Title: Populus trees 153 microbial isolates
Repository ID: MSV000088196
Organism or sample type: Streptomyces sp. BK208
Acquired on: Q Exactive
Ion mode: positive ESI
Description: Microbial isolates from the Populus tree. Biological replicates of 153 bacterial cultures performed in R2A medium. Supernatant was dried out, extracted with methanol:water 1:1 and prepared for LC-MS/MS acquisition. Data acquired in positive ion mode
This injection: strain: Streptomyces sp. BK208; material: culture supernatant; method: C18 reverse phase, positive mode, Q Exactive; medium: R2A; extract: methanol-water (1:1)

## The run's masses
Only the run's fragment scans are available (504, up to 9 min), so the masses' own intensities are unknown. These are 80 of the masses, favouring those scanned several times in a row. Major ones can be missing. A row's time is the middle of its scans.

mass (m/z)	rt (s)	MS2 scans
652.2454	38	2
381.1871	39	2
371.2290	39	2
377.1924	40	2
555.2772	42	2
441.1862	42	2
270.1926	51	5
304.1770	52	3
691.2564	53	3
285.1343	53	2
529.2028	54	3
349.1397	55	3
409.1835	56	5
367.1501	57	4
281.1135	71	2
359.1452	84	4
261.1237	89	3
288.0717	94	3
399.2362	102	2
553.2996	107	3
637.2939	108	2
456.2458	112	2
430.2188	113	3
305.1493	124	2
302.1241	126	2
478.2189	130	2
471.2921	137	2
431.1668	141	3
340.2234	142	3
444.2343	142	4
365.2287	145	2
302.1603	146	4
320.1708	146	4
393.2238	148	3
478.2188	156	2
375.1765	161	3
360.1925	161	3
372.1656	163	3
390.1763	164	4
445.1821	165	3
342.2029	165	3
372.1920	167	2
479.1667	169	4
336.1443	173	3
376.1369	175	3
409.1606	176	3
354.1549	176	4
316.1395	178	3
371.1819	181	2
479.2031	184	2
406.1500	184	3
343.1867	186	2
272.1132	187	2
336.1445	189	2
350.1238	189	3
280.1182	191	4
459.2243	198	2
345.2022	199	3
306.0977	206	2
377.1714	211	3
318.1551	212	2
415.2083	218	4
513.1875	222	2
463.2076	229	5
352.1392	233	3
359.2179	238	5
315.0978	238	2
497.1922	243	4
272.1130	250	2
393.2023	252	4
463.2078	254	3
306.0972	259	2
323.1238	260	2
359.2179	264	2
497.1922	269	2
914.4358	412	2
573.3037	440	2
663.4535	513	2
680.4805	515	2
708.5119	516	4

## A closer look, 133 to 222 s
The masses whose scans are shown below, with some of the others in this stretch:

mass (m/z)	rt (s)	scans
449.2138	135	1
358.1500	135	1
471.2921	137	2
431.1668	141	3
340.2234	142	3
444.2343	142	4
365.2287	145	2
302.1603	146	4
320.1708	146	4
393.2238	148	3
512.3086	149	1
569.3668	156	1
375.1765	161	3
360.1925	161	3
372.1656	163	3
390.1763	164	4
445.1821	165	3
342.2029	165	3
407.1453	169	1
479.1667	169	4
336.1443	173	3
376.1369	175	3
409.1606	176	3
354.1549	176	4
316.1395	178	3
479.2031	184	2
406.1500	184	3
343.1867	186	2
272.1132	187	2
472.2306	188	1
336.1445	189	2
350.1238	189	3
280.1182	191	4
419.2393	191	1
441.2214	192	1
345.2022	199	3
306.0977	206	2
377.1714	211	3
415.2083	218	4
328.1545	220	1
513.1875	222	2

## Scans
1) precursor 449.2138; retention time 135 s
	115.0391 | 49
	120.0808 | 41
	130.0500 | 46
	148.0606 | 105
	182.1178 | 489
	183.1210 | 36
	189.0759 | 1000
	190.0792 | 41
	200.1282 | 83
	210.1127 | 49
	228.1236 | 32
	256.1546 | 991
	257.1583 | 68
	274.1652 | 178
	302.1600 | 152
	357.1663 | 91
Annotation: Ion formula probably C19H33N2O10+.
Fragment ions: 115.0391: C5H7O3+ | 120.0808: C8H10N+ | 130.0500: C5H8NO3+ | 148.0606: C5H10NO4+ | 182.1178: C10H16NO2+ | 189.0759: C8H13O5+ | 200.1282: C10H18NO3+ | 210.1127: C11H16NO3+ | 256.1546: C13H22NO4+ | 274.1652: C13H24NO5+ | 302.1600: C14H24NO6+ | 357.1663: C16H25N2O7+ (C3H8O3 lost)

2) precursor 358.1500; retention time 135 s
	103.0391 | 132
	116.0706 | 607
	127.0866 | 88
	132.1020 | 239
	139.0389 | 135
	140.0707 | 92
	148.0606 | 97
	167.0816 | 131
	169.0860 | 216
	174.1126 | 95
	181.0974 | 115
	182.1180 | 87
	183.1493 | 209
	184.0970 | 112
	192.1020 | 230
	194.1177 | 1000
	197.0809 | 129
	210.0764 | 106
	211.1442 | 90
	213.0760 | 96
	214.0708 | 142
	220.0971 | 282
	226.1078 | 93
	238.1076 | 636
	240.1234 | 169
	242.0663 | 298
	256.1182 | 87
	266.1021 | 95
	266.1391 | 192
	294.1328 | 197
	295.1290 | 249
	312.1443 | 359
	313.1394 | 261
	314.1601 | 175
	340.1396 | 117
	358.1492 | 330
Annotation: Ion formula C16H24NO8+; adduct and structure open.
Fragment ions: 103.0391: C4H7O3+ | 116.0706: C5H10NO2+ | 132.1020: C6H14NO2+ | 139.0389: C7H7O3+ | 140.0707: C7H10NO2+ | 148.0606: C5H10NO4+ | 169.0860: C9H13O3+ | 174.1126: C8H16NO3+ | 182.1180: C10H16NO2+ | 184.0970: C9H14NO3+ | 192.1020: C11H14NO2+ | 194.1177: C11H16NO2+ | 197.0809: C10H13O4+ | 210.0764: C10H12NO4+ | 213.0760: C10H13O5+ | 214.0708: C9H12NO5+ | 220.0971: C12H14NO3+ | 226.1078: C11H16NO4+ | 238.1076: C12H16NO4+ | 240.1234: C12H18NO4+ | 242.0663: C10H12NO6+ | 256.1182: C12H18NO5+ | 266.1021: C13H16NO5+ (C3H8O3 lost) | 266.1391: C14H20NO4+ (C2H4O4 lost) | 294.1328: C15H20NO5+ (CH2O2 + H2O lost) | 312.1443: C15H22NO6+ (CH2O2 lost) | 314.1601: C15H24NO6+ (CO2 lost) | 340.1396: C16H22NO7+ (H2O lost) | 358.1492: C16H24NO8+ precursor

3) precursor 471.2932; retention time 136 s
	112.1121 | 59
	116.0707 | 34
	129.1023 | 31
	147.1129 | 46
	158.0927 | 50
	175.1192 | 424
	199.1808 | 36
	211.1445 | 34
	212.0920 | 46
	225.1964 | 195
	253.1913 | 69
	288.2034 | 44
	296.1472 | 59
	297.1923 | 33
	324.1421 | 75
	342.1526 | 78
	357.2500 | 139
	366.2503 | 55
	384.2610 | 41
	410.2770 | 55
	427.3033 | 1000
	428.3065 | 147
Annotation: Losses from the precursor: CO2 to 427.3033. By mass alone: 112.1121 C7H14N+.

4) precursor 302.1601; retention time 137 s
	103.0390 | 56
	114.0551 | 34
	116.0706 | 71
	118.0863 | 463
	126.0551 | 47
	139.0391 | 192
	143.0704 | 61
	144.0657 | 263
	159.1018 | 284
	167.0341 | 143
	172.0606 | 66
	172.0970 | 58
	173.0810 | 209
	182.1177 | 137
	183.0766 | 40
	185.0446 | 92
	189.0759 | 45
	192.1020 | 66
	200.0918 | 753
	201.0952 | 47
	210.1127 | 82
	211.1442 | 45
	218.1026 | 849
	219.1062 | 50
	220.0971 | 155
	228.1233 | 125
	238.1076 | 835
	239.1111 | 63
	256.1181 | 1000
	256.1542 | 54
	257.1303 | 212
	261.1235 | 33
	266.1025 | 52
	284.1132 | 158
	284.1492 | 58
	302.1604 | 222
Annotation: Ion formula C14H24NO6+; adduct and structure open. Another ion of the same compound would help confirm this.
Fragment ions: 103.0390: C4H7O3+ | 116.0706: C5H10NO2+ | 118.0863: C5H12NO2+ | 126.0551: C6H8NO2+ | 139.0391: C7H7O3+ | 143.0704: C7H11O3+ | 144.0657: C6H10NO3+ | 159.1018: C8H15O3+ | 172.0606: C7H10NO4+ | 172.0970: C8H14NO3+ | 173.0810: C8H13O4+ | 182.1177: C10H16NO2+ | 185.0446: C8H9O5+ | 189.0759: C8H13O5+ | 192.1020: C11H14NO2+ | 200.0918: C9H14NO4+ | 210.1127: C11H16NO3+ (C3H8O3 lost) | 218.1026: C9H16NO5+ (C5H8O lost) | 220.0971: C12H14NO3+ | 228.1233: C11H18NO4+ (C3H6O2 lost) | 238.1076: C12H16NO4+ | 256.1181: C12H18NO5+ (C2H6O lost) | 256.1542: C13H22NO4+ (CH2O2 lost) | 284.1492: C14H22NO5+ (H2O lost) | 302.1604: C14H24NO6+ precursor

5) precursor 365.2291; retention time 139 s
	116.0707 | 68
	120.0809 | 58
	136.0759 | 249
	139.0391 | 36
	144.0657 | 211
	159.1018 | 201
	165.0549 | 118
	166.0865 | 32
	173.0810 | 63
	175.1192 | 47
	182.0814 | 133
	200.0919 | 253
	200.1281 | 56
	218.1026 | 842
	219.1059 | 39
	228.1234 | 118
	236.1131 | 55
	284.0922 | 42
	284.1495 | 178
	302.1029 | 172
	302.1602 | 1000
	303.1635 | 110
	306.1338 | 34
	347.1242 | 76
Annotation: By mass alone: 173.0810 C8H13O4+, 159.1018 C8H15O3+, 144.0657 C6H10NO3+, 136.0759 C8H10NO+, 120.0809 C8H10N+, 116.0707 C5H10NO2+. Commonly read as 136.0759 (tyrosine immonium), though other structures fit. Formula candidates: C16H33N2O7+ 0.11.

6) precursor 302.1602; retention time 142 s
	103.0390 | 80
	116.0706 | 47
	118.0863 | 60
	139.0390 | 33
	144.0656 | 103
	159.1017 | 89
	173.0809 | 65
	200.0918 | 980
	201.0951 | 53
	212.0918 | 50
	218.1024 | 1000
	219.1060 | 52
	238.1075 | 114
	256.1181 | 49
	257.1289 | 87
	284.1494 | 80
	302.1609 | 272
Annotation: Ion formula probably C14H24NO6+. This scan alone may not settle the call.
Fragment ions: 103.0390: C4H7O3+ | 116.0706: C5H10NO2+ | 118.0863: C5H12NO2+ | 144.0656: C6H10NO3+ | 159.1017: C8H15O3+ | 173.0809: C8H13O4+ | 200.0918: C9H14NO4+ | 212.0918: C10H14NO4+ (C4H10O2 lost) | 218.1024: C9H16NO5+ (C5H8O lost) | 238.1075: C12H16NO4+ | 256.1181: C12H18NO5+ (C2H6O lost) | 284.1494: C14H22NO5+ (H2O lost) | 302.1609: C14H24NO6+ precursor

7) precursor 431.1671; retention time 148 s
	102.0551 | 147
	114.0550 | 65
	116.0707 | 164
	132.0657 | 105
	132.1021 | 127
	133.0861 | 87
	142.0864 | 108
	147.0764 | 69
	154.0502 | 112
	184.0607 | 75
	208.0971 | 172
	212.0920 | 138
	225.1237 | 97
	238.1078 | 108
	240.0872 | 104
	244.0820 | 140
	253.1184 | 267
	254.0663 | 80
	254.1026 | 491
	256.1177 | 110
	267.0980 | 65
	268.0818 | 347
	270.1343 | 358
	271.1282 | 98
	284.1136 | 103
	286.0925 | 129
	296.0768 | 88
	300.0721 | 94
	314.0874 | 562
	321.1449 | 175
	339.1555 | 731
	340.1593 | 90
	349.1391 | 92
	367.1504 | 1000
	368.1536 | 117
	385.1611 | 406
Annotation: Ion formula probably C18H27N2O10+.
Fragment ions: 102.0551: C4H8NO2+ | 114.0550: C5H8NO2+ | 116.0707: C5H10NO2+ | 132.0657: C5H10NO3+ | 132.1021: C6H14NO2+ | 133.0861: C6H13O3+ | 142.0864: C7H12NO2+ | 147.0764: C5H11N2O3+ | 154.0502: C7H8NO3+ | 184.0607: C8H10NO4+ | 208.0971: C11H14NO3+ | 212.0920: C10H14NO4+ | 225.1237: C11H17N2O3+ | 238.1078: C12H16NO4+ | 240.0872: C11H14NO5+ | 244.0820: C10H14NO6+ | 253.1184: C12H17N2O4+ | 254.0663: C11H12NO6+ | 254.1026: C12H16NO5+ | 256.1177: C12H18NO5+ | 267.0980: C12H15N2O5+ | 268.0818: C12H14NO6+ | 270.1343: C13H20NO5+ | 271.1282: C12H19N2O5+ | 284.1136: C13H18NO6+ | 286.0925: C12H16NO7+ | 296.0768: C13H14NO7+ | 300.0721: C12H14NO8+ | 314.0874: C13H16NO8+ | 321.1449: C16H21N2O5+ | 339.1555: C16H23N2O6+ (C2H4O4 lost) | 349.1391: C17H21N2O6+ | 367.1504: C17H23N2O7+ (CH2O2 + H2O lost) | 385.1611: C17H25N2O8+ (CH2O2 lost)

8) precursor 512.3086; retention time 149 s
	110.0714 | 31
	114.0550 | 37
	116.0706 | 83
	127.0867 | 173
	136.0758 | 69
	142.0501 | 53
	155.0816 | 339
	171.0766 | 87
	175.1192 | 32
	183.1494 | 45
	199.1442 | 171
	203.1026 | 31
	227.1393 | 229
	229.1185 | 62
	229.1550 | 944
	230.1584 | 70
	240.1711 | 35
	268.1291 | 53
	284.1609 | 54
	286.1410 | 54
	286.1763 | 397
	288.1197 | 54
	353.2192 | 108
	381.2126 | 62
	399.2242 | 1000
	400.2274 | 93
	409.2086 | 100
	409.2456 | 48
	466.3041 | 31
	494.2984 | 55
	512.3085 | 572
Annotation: Likely formula C24H41N5O7 ([M+H]+, ion C24H42N5O7+).
Fragment ions: 116.0706: C5H10NO2+ | 127.0867: C6H11N2O+ | 136.0758: C8H10NO+ | 142.0501: C6H8NO3+ | 155.0816: C7H11N2O2+ | 171.0766: C7H11N2O3+ | 183.1494: C10H19N2O+ | 199.1442: C10H19N2O2+ | 227.1393: C11H19N2O3+ | 229.1185: C10H17N2O4+ | 229.1550: C11H21N2O3+ | 268.1291: C12H18N3O4+ | 284.1609: C13H22N3O4+ | 286.1763: C13H24N3O4+ | 288.1197: C11H18N3O6+ | 353.2192: C17H29N4O4+ | 381.2126: C18H29N4O5+ | 399.2242: C18H31N4O6+ | 409.2086: C19H29N4O6+ | 409.2456: C20H33N4O5+ | 494.2984: C24H40N5O6+ (H2O lost) | 512.3085: C24H42N5O7+ precursor

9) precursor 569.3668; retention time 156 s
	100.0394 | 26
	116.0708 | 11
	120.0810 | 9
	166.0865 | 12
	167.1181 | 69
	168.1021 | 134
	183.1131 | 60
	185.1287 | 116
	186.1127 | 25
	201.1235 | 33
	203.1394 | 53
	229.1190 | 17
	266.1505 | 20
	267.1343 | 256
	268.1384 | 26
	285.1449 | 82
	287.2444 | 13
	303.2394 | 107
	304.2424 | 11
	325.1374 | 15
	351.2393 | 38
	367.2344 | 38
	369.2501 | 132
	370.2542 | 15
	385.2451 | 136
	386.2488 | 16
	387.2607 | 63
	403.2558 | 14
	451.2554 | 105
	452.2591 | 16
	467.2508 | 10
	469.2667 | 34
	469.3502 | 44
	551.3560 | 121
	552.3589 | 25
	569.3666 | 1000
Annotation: Likely formula C27H48N6O7 ([M+H]+, ion C27H49N6O7+).
Fragment ions: 100.0394: C4H6NO2+ | 116.0708: C5H10NO2+ | 166.0865: C9H12NO2+ | 167.1181: C9H15N2O+ | 168.1021: C9H14NO2+ | 183.1131: C9H15N2O2+ | 185.1287: C9H17N2O2+ | 186.1127: C9H16NO3+ | 201.1235: C9H17N2O3+ | 203.1394: C9H19N2O3+ | 266.1505: C13H20N3O3+ | 267.1343: C13H19N2O4+ | 285.1449: C13H21N2O5+ | 287.2444: C14H31N4O2+ | 303.2394: C14H31N4O3+ | 367.2344: C18H31N4O4+ | 369.2501: C18H33N4O4+ | 385.2451: C18H33N4O5+ | 387.2607: C18H35N4O5+ | 403.2558: C18H35N4O6+ | 451.2554: C22H35N4O6+ | 469.2667: C22H37N4O7+ | 469.3502: C23H45N6O4+ | 551.3560: C27H47N6O6+ (H2O lost) | 569.3666: C27H49N6O7+ precursor

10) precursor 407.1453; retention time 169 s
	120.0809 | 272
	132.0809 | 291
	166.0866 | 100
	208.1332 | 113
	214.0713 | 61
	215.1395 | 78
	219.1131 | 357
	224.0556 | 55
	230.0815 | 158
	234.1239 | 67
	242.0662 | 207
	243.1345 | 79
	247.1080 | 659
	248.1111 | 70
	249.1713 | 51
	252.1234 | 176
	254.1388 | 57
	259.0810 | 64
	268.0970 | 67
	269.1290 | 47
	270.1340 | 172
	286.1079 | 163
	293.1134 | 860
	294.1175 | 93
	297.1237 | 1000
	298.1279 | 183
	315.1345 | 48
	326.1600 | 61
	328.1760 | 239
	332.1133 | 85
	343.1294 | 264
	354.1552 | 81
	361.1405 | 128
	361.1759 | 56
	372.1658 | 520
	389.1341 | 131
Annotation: Likely formula C19H22N2O8 ([M+H]+, ion C19H23N2O8+).
Fragment ions: 120.0809: C8H10N+ | 132.0809: C9H10N+ | 166.0866: C9H12NO2+ | 208.1332: C12H18NO2+ | 214.0713: C9H12NO5+ | 219.1131: C12H15N2O2+ | 224.0556: C10H10NO5+ | 230.0815: C13H12NO3+ | 242.0662: C10H12NO6+ | 243.1345: C11H19N2O4+ | 247.1080: C13H15N2O3+ | 252.1234: C13H18NO4+ | 254.1388: C13H20NO4+ | 259.0810: C11H15O7+ | 268.0970: C16H14NO3+ | 269.1290: C16H17N2O2+ | 270.1340: C13H20NO5+ | 286.1079: C16H16NO4+ | 293.1134: C14H17N2O5+ | 297.1237: C17H17N2O3+ | 315.1345: C17H19N2O4+ (C2H4O4 lost) | 332.1133: C17H18NO6+ (C2H5NO2 lost) | 343.1294: C18H19N2O5+ (CH2O2 + H2O lost) | 361.1405: C18H21N2O6+ (CH2O2 lost) | 389.1341: C19H21N2O7+ (H2O lost)

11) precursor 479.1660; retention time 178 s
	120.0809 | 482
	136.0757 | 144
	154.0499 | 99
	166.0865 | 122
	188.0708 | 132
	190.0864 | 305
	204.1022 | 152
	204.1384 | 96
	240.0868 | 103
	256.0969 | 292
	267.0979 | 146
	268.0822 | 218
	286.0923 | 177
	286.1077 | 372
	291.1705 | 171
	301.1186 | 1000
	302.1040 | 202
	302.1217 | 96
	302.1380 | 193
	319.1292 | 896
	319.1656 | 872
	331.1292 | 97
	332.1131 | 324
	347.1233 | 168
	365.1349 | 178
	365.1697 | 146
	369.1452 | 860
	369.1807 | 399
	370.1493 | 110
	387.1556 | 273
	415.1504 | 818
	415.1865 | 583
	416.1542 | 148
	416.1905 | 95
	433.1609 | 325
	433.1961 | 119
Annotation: Ion formula probably C22H27N2O10+.
Fragment ions: 120.0809: C8H10N+ | 136.0757: C8H10NO+ | 154.0499: C7H8NO3+ | 166.0865: C9H12NO2+ | 188.0708: C11H10NO2+ | 190.0864: C11H12NO2+ | 204.1022: C12H14NO2+ | 204.1384: C13H18NO+ | 240.0868: C11H14NO5+ | 256.0969: C15H14NO3+ | 267.0979: C12H15N2O5+ | 268.0822: C12H14NO6+ | 286.0923: C12H16NO7+ | 286.1077: C16H16NO4+ | 291.1705: C16H23N2O3+ | 301.1186: C16H17N2O4+ | 302.1380: C17H20NO4+ | 319.1292: C16H19N2O5+ | 319.1656: C17H23N2O4+ | 331.1292: C17H19N2O5+ | 332.1131: C17H18NO6+ | 347.1233: C17H19N2O6+ | 365.1349: C17H21N2O7+ | 365.1697: C18H25N2O6+ | 369.1452: C20H21N2O5+ | 387.1556: C20H23N2O6+ (C2H4O4 lost) | 415.1504: C21H23N2O7+ (CH2O2 + H2O lost) | 433.1609: C21H25N2O8+ (CH2O2 lost)

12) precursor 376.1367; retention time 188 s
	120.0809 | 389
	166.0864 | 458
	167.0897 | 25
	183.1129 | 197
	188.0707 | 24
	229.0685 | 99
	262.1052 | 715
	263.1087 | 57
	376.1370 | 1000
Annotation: Likely formula C17H23NO7 ([M+Na]+, ion C17H23NNaO7+). Likely class: Carboxylic acids and derivatives. Another ion of the same compound would help confirm this.
Fragment ions: 120.0809: C8H10N+ | 166.0864: C9H12NO2+ | 229.0685: C8H14NaO6+ | 262.1052: C12H17NNaO4+ | 376.1370: C17H23NNaO7+ precursor

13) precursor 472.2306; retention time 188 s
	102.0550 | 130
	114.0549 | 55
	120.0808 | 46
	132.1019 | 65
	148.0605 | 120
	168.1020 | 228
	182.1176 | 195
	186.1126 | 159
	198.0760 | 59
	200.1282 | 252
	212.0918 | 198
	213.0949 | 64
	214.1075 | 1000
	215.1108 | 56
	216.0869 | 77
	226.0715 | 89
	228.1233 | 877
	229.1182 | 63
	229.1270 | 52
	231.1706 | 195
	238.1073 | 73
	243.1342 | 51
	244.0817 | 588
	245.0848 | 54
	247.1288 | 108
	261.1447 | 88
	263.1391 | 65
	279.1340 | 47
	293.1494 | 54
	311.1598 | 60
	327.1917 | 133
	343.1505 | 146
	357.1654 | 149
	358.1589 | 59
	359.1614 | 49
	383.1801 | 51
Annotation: Likely formula C21H33N3O9 ([M+H]+, ion C21H34N3O9+). This scan alone may not settle the call.
Fragment ions: 102.0550: C4H8NO2+ | 114.0549: C5H8NO2+ | 120.0808: C8H10N+ | 132.1019: C6H14NO2+ | 148.0605: C5H10NO4+ | 168.1020: C9H14NO2+ | 182.1176: C10H16NO2+ | 186.1126: C9H16NO3+ | 198.0760: C9H12NO4+ | 200.1282: C10H18NO3+ | 212.0918: C10H14NO4+ | 214.1075: C10H16NO4+ | 216.0869: C9H14NO5+ | 226.0715: C10H12NO5+ | 228.1233: C11H18NO4+ | 229.1182: C10H17N2O4+ | 231.1706: C11H23N2O3+ | 238.1073: C12H16NO4+ | 243.1342: C11H19N2O4+ | 244.0817: C10H14NO6+ | 247.1288: C10H19N2O5+ | 261.1447: C11H21N2O5+ | 263.1391: C14H19N2O3+ | 279.1340: C14H19N2O4+ | 293.1494: C15H21N2O4+ | 311.1598: C15H23N2O5+ | 327.1917: C16H27N2O5+ | 343.1505: C15H23N2O7+ | 357.1654: C16H25N2O7+ | 359.1614: C19H23N2O5+ | 383.1801: C18H27N2O7+ (C3H7NO2 lost)

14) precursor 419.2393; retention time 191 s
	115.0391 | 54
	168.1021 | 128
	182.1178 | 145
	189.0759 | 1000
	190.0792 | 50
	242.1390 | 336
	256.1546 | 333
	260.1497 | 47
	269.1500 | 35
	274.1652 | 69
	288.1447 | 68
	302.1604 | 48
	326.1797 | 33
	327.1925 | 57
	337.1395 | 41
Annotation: Ion formula probably C19H35N2O8+.
Fragment ions: 115.0391: C5H7O3+ | 168.1021: C9H14NO2+ | 182.1178: C10H16NO2+ | 189.0759: C8H13O5+ | 242.1390: C12H20NO4+ | 256.1546: C13H22NO4+ | 260.1497: C12H22NO5+ | 274.1652: C13H24NO5+ | 288.1447: C13H22NO6+ | 302.1604: C14H24NO6+ | 327.1925: C16H27N2O5+ (C3H8O3 lost)

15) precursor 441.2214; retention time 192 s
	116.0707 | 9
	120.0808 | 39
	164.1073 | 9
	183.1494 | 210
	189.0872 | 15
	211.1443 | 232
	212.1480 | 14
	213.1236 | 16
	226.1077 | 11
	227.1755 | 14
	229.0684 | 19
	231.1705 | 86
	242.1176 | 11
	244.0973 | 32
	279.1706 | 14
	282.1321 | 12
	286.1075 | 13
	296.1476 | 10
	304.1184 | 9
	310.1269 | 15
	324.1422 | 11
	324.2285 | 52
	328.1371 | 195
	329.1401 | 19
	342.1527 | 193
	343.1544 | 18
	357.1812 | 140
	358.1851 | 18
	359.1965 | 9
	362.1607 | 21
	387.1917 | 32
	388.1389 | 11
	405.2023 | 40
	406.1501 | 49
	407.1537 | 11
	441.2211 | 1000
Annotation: Ion formula probably C21H33N2O8+. This scan alone may not settle the call.
Fragment ions: 120.0808: C8H10N+ | 183.1494: C10H19N2O+ | 189.0872: C7H13N2O4+ | 211.1443: C11H19N2O2+ | 213.1236: C10H17N2O3+ | 226.1077: C11H16NO4+ | 227.1755: C12H23N2O2+ | 231.1705: C11H23N2O3+ | 242.1176: C15H16NO2+ | 279.1706: C15H23N2O3+ | 357.1812: C20H25N2O4+ | 362.1607: C19H24NO6+ | 387.1917: C21H27N2O5+ (3 H2O lost) | 405.2023: C21H29N2O6+ (2 H2O lost) | 441.2211: C21H33N2O8+ precursor

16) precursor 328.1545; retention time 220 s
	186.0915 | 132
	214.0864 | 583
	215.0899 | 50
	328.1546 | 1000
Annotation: Likely formula C19H21NO4 ([M+H]+, ion C19H22NO4+).
Fragment ions: 186.0915: C12H12NO+ | 214.0864: C13H12NO2+ | 328.1546: C19H22NO4+ precursor

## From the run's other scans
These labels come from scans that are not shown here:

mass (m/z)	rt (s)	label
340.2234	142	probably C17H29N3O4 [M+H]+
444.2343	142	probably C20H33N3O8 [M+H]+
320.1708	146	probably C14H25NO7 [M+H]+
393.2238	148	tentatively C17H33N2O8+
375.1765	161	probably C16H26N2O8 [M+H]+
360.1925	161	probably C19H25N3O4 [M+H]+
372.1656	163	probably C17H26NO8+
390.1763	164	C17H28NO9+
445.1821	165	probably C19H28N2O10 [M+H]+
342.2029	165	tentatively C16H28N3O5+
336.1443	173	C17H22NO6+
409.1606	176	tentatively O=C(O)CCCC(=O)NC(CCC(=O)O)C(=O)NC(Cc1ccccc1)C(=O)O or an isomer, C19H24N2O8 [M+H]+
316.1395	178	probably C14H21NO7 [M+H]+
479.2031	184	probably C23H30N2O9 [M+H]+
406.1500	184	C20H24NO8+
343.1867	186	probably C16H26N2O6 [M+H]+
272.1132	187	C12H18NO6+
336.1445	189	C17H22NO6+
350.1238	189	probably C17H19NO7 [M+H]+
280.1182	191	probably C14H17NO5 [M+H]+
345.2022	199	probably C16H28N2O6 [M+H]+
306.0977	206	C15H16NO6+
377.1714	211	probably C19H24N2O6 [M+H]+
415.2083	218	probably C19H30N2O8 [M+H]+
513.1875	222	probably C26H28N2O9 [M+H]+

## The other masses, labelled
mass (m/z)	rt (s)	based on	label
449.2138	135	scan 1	tentatively C19H33N2O10+
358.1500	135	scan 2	C16H24NO8+
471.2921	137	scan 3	unlabelled
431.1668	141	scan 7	tentatively C18H27N2O10+
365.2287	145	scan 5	unlabelled
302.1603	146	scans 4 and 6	probably C14H24NO6+
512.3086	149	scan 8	probably C24H41N5O7 [M+H]+
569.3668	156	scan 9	probably C27H48N6O7 [M+H]+
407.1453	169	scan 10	probably C19H22N2O8 [M+H]+
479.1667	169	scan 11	tentatively C22H27N2O10+
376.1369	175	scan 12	probably C17H23NO7 [M+Na]+
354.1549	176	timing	probably [M+H]+ of the molecule that gives 376.1369 (C17H23NO7)
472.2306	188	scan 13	probably C21H33N3O9 [M+H]+
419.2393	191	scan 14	tentatively C19H35N2O8+
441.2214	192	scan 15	tentatively C21H33N2O8+
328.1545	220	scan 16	probably C19H21NO4 [M+H]+

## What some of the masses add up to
- At 175 s, 2 masses probably come from one molecule, C17H23NO7: 376.1369 [M+Na]+ and 354.1549 [M+H]+.